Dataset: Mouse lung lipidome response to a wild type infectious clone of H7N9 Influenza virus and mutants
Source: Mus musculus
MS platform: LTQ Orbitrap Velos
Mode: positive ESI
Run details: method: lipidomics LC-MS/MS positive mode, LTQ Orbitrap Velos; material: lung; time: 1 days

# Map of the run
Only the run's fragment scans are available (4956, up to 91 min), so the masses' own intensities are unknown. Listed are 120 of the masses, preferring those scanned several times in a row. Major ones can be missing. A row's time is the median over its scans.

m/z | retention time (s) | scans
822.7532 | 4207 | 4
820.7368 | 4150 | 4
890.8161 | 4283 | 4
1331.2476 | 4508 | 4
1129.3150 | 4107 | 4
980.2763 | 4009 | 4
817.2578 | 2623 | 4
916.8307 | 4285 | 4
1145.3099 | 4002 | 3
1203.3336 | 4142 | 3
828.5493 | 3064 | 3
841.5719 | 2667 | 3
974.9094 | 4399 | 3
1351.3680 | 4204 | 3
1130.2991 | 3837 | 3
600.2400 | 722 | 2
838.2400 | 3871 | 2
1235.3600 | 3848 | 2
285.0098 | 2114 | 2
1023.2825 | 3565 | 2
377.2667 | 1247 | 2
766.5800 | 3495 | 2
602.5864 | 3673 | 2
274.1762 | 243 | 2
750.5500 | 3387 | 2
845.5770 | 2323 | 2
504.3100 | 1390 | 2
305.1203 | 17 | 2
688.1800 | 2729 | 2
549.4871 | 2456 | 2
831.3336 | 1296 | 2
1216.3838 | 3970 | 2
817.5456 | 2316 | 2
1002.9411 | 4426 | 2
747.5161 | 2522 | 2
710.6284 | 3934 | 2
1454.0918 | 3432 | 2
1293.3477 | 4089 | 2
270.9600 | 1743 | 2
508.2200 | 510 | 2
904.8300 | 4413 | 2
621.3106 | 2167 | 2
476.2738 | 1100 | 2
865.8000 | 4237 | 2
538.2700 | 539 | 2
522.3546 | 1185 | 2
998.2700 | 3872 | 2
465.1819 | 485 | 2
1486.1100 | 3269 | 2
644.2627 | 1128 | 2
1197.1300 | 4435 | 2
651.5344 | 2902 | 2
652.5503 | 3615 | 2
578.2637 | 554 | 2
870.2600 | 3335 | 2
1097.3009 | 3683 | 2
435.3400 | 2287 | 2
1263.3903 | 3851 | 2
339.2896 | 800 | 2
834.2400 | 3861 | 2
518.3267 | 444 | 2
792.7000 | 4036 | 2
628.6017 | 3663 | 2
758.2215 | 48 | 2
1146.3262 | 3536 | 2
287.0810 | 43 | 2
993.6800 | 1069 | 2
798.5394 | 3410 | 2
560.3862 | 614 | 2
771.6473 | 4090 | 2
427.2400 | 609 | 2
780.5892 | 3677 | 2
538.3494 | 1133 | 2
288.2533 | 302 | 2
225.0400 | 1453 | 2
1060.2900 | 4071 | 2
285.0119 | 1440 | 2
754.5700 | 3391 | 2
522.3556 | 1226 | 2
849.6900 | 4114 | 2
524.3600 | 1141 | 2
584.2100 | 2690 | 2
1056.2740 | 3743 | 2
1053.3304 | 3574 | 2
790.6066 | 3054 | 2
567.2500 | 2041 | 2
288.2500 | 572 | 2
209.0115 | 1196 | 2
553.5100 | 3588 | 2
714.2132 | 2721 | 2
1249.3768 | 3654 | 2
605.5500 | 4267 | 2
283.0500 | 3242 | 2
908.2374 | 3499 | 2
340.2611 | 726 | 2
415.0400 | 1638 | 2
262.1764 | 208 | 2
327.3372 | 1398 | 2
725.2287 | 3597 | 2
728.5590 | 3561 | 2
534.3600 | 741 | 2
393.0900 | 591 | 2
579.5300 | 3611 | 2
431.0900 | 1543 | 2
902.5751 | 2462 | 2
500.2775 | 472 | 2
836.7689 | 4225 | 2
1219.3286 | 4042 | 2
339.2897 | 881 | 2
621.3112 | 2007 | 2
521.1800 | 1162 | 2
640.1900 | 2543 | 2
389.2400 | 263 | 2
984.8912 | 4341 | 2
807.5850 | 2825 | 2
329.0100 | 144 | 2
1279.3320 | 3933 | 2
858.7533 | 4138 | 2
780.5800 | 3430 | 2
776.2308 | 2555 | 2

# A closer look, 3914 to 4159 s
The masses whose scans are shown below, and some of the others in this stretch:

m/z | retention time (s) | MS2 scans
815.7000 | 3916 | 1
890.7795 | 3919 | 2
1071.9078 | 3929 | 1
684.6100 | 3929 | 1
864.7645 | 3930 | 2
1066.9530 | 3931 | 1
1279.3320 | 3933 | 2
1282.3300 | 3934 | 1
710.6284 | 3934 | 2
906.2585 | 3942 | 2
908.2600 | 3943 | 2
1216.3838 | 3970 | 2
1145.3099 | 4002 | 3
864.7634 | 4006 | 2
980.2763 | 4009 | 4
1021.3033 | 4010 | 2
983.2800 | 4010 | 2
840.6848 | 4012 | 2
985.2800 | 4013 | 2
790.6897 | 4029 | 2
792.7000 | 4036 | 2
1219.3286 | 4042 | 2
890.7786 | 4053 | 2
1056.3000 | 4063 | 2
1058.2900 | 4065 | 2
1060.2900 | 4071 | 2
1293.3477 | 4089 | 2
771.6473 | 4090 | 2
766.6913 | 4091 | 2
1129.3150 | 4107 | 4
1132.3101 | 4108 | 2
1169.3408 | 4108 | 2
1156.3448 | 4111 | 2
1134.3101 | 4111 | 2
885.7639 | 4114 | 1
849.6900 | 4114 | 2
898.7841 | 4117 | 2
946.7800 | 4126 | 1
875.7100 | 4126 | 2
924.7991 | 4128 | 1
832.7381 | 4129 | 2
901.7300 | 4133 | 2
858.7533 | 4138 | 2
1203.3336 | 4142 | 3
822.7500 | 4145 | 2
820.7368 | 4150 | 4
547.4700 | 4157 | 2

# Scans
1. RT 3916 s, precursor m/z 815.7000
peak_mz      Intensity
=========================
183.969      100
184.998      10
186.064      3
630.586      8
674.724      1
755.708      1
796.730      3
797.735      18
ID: The ion is C47H96N2O6P+. This ion alone may not settle the call. Much of the strong signal is not assigned to this ion.

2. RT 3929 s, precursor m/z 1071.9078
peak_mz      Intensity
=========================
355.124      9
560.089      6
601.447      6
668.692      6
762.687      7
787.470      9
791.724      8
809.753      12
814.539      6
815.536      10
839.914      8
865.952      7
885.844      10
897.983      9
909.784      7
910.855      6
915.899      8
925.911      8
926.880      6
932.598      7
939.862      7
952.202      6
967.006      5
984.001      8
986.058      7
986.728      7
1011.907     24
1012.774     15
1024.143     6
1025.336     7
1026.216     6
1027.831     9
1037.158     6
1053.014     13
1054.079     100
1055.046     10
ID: Best ion formula, uncertain: C72H120NaO4+. This ion alone may not settle the call.

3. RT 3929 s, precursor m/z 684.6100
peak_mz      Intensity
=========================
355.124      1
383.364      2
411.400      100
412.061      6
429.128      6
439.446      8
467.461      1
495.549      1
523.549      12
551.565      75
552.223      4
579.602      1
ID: Best ion formula, uncertain: C41H82NO6+. This scan alone may not settle the call.

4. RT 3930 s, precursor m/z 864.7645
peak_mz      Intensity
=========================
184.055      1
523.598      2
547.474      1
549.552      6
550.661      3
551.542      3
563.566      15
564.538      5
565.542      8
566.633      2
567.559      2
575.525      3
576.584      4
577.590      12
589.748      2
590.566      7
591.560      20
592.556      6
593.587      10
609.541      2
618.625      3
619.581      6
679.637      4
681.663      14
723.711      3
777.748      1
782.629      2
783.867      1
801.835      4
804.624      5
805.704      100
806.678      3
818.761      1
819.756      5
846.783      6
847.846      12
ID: Best ion formula, uncertain: C53H102NO7+. This ion alone may not settle the call. Much of the strong signal is not assigned to this ion.

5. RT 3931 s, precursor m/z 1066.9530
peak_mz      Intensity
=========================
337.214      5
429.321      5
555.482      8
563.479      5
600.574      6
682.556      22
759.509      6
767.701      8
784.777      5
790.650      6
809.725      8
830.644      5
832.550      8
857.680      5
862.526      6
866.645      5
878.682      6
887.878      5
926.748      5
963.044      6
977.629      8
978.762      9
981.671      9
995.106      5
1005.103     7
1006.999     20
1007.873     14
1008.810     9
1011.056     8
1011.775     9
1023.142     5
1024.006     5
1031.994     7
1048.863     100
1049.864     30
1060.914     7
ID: Best ion formula, uncertain: C72H124NO4+. This ion alone may not settle the call.

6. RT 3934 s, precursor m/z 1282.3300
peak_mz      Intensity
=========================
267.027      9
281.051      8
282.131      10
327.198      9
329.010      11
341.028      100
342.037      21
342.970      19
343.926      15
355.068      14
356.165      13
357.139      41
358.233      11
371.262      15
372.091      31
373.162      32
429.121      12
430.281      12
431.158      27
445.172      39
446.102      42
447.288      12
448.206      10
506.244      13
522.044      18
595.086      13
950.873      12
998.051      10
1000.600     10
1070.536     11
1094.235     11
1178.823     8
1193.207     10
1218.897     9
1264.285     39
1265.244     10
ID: Best ion formula, uncertain: C63H58Cl2N9O17+. Estimated probability 0.86.
Assigned peaks: 371.262 C13H35N6O6+; 998.051 C46H22Cl2N7O16+

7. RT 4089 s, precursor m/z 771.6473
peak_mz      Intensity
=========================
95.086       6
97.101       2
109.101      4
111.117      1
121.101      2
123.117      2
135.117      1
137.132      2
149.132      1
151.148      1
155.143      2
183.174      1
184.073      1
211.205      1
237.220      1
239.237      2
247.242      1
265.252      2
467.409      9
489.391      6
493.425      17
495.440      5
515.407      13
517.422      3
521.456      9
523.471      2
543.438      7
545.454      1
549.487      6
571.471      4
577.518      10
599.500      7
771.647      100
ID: Ion C47H88NaO6+, likely [M+Na]+ of C47H88O6; structure open. Estimated probability 0.97. Likely class: Glycerolipids.
Assigned peaks: 95.086 C7H11+; 97.101 C7H13+; 109.101 C8H13+; 111.117 C8H15+; 121.101 C9H13+; 123.117 C9H15+; 135.117 C10H15+; 137.132 C10H17+; 155.143 C10H19O+; 183.174 C12H23O+; 211.205 C14H27O+; 237.220 C14H30NaO+; 239.237 C16H31O+; 265.252 C18H33O+; 489.391 C29H54NaO4+; 515.407 C31H56NaO4+; 517.422 C31H58NaO4+; 543.438 C33H60NaO4+; 571.471 C35H64NaO4+; 599.500 C37H68NaO4+; 771.647 C47H88NaO6+ precursor

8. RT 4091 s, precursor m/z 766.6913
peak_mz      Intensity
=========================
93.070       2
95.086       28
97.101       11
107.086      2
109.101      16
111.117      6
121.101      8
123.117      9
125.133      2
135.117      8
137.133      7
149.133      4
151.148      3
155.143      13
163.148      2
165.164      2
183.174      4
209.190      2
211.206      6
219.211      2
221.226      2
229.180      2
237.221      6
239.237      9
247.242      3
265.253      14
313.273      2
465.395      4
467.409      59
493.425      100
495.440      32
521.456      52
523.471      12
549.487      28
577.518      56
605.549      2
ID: Comes out with scan 7, and together they fit one molecule, C47H88O6, as [M+Na]+ there and [M+NH4]+ here. Level 3: TG 44:1 | C47H88O6 | [M+NH4]+.
Assigned peaks: 95.086 C7H11+; 97.101 C7H13+; 109.101 C8H13+; 111.117 C8H15+; 121.101 C9H13+; 123.117 C9H15+; 135.117 C10H15+; 137.133 C10H17+; 155.143 C10H19O+; 183.174 C12H23O+; 211.206 C14H27O+; 237.221 C16H29O+; 239.237 C16H31O+; 265.253 C18H33O+; 467.409 C29H55O4+; 493.425 C31H57O4+; 495.440 C31H59O4+; 521.456 C33H61O4+; 523.471 C33H63O4+; 549.487 C35H65O4+; 577.518 C37H69O4+

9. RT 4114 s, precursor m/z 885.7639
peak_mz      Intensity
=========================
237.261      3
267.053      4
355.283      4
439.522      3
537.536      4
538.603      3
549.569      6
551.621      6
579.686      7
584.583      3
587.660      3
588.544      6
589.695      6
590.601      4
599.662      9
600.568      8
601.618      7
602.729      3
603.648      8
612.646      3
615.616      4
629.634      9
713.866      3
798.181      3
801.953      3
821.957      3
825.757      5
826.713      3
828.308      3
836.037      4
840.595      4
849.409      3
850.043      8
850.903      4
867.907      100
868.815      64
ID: Best ion formula, uncertain: C55H101N2O6+. This ion alone may not settle the call. Much of the strong signal is not assigned to this ion.

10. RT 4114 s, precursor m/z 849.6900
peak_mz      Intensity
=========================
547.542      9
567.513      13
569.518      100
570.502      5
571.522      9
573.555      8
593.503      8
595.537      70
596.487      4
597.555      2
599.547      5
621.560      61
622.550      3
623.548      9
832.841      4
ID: The ion is C53H94NaO6+. This scan alone may not settle the call.

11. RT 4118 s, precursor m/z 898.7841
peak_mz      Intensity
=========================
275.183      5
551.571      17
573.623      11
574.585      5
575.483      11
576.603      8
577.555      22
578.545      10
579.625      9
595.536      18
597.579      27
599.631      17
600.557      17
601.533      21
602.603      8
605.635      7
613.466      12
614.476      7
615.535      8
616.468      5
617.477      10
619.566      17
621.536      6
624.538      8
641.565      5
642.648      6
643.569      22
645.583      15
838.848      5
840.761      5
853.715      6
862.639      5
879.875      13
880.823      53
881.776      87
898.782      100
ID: Best ion formula, uncertain: C57H104NO6+.

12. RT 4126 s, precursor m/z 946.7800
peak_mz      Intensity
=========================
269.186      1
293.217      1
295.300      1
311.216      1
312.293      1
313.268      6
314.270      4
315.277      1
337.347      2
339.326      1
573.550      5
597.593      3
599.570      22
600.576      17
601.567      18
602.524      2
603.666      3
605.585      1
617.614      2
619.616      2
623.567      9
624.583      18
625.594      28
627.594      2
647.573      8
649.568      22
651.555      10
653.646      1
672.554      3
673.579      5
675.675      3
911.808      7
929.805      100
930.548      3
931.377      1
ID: Best ion formula, uncertain: C61H104NO6+. This scan alone may not settle the call. Much of the strong signal is not assigned to this ion.

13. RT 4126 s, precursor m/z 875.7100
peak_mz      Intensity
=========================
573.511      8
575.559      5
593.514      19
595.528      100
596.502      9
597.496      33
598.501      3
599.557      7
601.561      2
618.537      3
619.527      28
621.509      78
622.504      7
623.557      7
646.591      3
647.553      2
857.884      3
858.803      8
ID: Ion C55H96NaO6+, likely [M+Na]+ of C55H96O6; structure open. Estimated probability 0.86. Likely class: Glycerolipids. This scan alone may not settle the call.
Assigned peaks: 573.511 C34H69O6+; 599.557 C44H71+; 623.557 C37H76NaO5+

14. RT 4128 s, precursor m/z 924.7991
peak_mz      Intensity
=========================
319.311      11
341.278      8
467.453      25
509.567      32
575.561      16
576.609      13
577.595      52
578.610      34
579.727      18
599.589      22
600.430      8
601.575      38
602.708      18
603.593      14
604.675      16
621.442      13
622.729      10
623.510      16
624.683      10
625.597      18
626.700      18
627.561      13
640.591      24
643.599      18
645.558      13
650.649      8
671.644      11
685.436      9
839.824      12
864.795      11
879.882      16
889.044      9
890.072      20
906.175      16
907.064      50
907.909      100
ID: The ion is C59H106NO6+.

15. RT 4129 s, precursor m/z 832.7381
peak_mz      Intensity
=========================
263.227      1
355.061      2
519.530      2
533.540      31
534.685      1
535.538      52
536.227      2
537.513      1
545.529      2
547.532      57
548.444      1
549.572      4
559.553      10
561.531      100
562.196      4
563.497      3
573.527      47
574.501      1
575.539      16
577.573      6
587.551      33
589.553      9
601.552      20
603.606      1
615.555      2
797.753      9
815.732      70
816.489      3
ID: Best ion formula, uncertain: C52H98NO6+.

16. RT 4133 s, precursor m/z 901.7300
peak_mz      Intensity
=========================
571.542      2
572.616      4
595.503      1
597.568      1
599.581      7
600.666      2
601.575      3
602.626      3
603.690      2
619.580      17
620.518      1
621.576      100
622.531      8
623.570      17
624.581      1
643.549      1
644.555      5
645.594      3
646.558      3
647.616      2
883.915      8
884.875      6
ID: Best ion formula, uncertain: C57H98NaO6+.
Assigned peaks: 621.576 C38H78NaO4+

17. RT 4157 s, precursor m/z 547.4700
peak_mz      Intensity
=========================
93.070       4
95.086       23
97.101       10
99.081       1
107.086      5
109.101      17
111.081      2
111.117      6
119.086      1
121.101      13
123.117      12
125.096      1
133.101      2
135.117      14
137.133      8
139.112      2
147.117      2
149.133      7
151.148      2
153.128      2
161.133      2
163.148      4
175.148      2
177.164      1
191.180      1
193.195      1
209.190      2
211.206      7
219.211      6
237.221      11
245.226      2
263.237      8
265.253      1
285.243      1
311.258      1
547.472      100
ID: Ion C35H63O4+, likely [M+H-H2O]+ of C35H64O5; structure open. Estimated probability 0.92. Likely class: Glycerolipids.
Assigned peaks: 93.070 C7H9+; 95.086 C7H11+; 97.101 C7H13+; 99.081 C6H11O+; 107.086 C8H11+; 109.101 C8H13+; 111.081 C7H11O+; 111.117 C8H15+; 119.086 C9H11+; 121.101 C9H13+; 123.117 C9H15+; 125.096 C8H13O+; 133.101 C10H13+; 135.117 C10H15+; 137.133 C10H17+; 139.112 C9H15O+; 147.117 C11H15+; 149.133 C11H17+; 151.148 C11H19+; 153.128 C10H17O+; 161.133 C12H17+; 163.148 C12H19+; 175.148 C13H19+; 177.164 C13H21+; 191.180 C14H23+; 193.195 C14H25+; 209.190 C14H25O+; 211.206 C14H27O+; 219.211 C16H27+; 237.221 C16H29O+; 245.226 C18H29+; 263.237 C18H31O+; 265.253 C18H33O+; 285.243 C17H33O3+; 311.258 C19H35O3+; 547.472 C35H63O4+ precursor

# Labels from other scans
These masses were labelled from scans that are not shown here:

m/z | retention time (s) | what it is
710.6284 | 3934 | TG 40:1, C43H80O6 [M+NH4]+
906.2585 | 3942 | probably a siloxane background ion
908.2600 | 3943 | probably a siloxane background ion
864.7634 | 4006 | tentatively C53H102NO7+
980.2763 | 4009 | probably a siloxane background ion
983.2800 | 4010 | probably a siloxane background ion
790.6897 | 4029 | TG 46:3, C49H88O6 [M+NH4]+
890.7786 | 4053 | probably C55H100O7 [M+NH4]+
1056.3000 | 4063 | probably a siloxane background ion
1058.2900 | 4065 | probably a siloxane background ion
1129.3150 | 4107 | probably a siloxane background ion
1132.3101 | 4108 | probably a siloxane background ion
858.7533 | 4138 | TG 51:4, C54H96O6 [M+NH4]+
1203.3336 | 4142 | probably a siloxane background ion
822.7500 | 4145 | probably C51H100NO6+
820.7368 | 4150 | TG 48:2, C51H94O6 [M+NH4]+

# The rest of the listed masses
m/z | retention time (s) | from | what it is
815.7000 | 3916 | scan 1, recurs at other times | probably C47H96N2O6P+ (the spectrum may be mixed) (perhaps background, or a peak's tail)
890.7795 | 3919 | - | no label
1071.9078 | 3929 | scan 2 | tentatively C72H120NaO4+
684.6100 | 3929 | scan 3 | tentatively C41H82NO6+
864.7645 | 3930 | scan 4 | tentatively C53H102NO7+ (the spectrum may be mixed)
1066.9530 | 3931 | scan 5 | tentatively C72H124NO4+
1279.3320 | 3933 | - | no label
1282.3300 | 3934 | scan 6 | tentatively C63H58Cl2N9O17+
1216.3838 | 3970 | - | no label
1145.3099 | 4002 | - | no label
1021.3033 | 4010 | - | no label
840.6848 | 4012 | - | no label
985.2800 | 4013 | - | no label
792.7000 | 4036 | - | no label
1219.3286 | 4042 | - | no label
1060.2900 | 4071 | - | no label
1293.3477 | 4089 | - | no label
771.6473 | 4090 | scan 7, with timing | probably [M+Na]+ of the molecule that gives 766.6913 (TG 44:1)
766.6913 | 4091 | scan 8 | TG 44:1, C47H88O6 [M+NH4]+
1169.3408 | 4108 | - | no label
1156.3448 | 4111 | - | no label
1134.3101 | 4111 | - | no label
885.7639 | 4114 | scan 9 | tentatively C55H101N2O6+ (the spectrum may be mixed)
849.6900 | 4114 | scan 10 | probably C53H94NaO6+
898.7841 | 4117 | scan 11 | tentatively C57H104NO6+
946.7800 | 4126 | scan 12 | tentatively C61H104NO6+ (the spectrum may be mixed)
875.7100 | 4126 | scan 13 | probably C55H96O6 [M+Na]+
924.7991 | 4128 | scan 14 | probably C59H106NO6+
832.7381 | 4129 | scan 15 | tentatively C52H98NO6+
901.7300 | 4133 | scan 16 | tentatively C57H98NaO6+
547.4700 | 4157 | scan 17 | probably C35H64O5 [M+H-H2O]+

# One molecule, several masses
- At 4091 s, 2 masses probably come from one molecule, TG 44:1 (C47H88O6): 766.6913 [M+NH4]+ and 771.6473 [M+Na]+.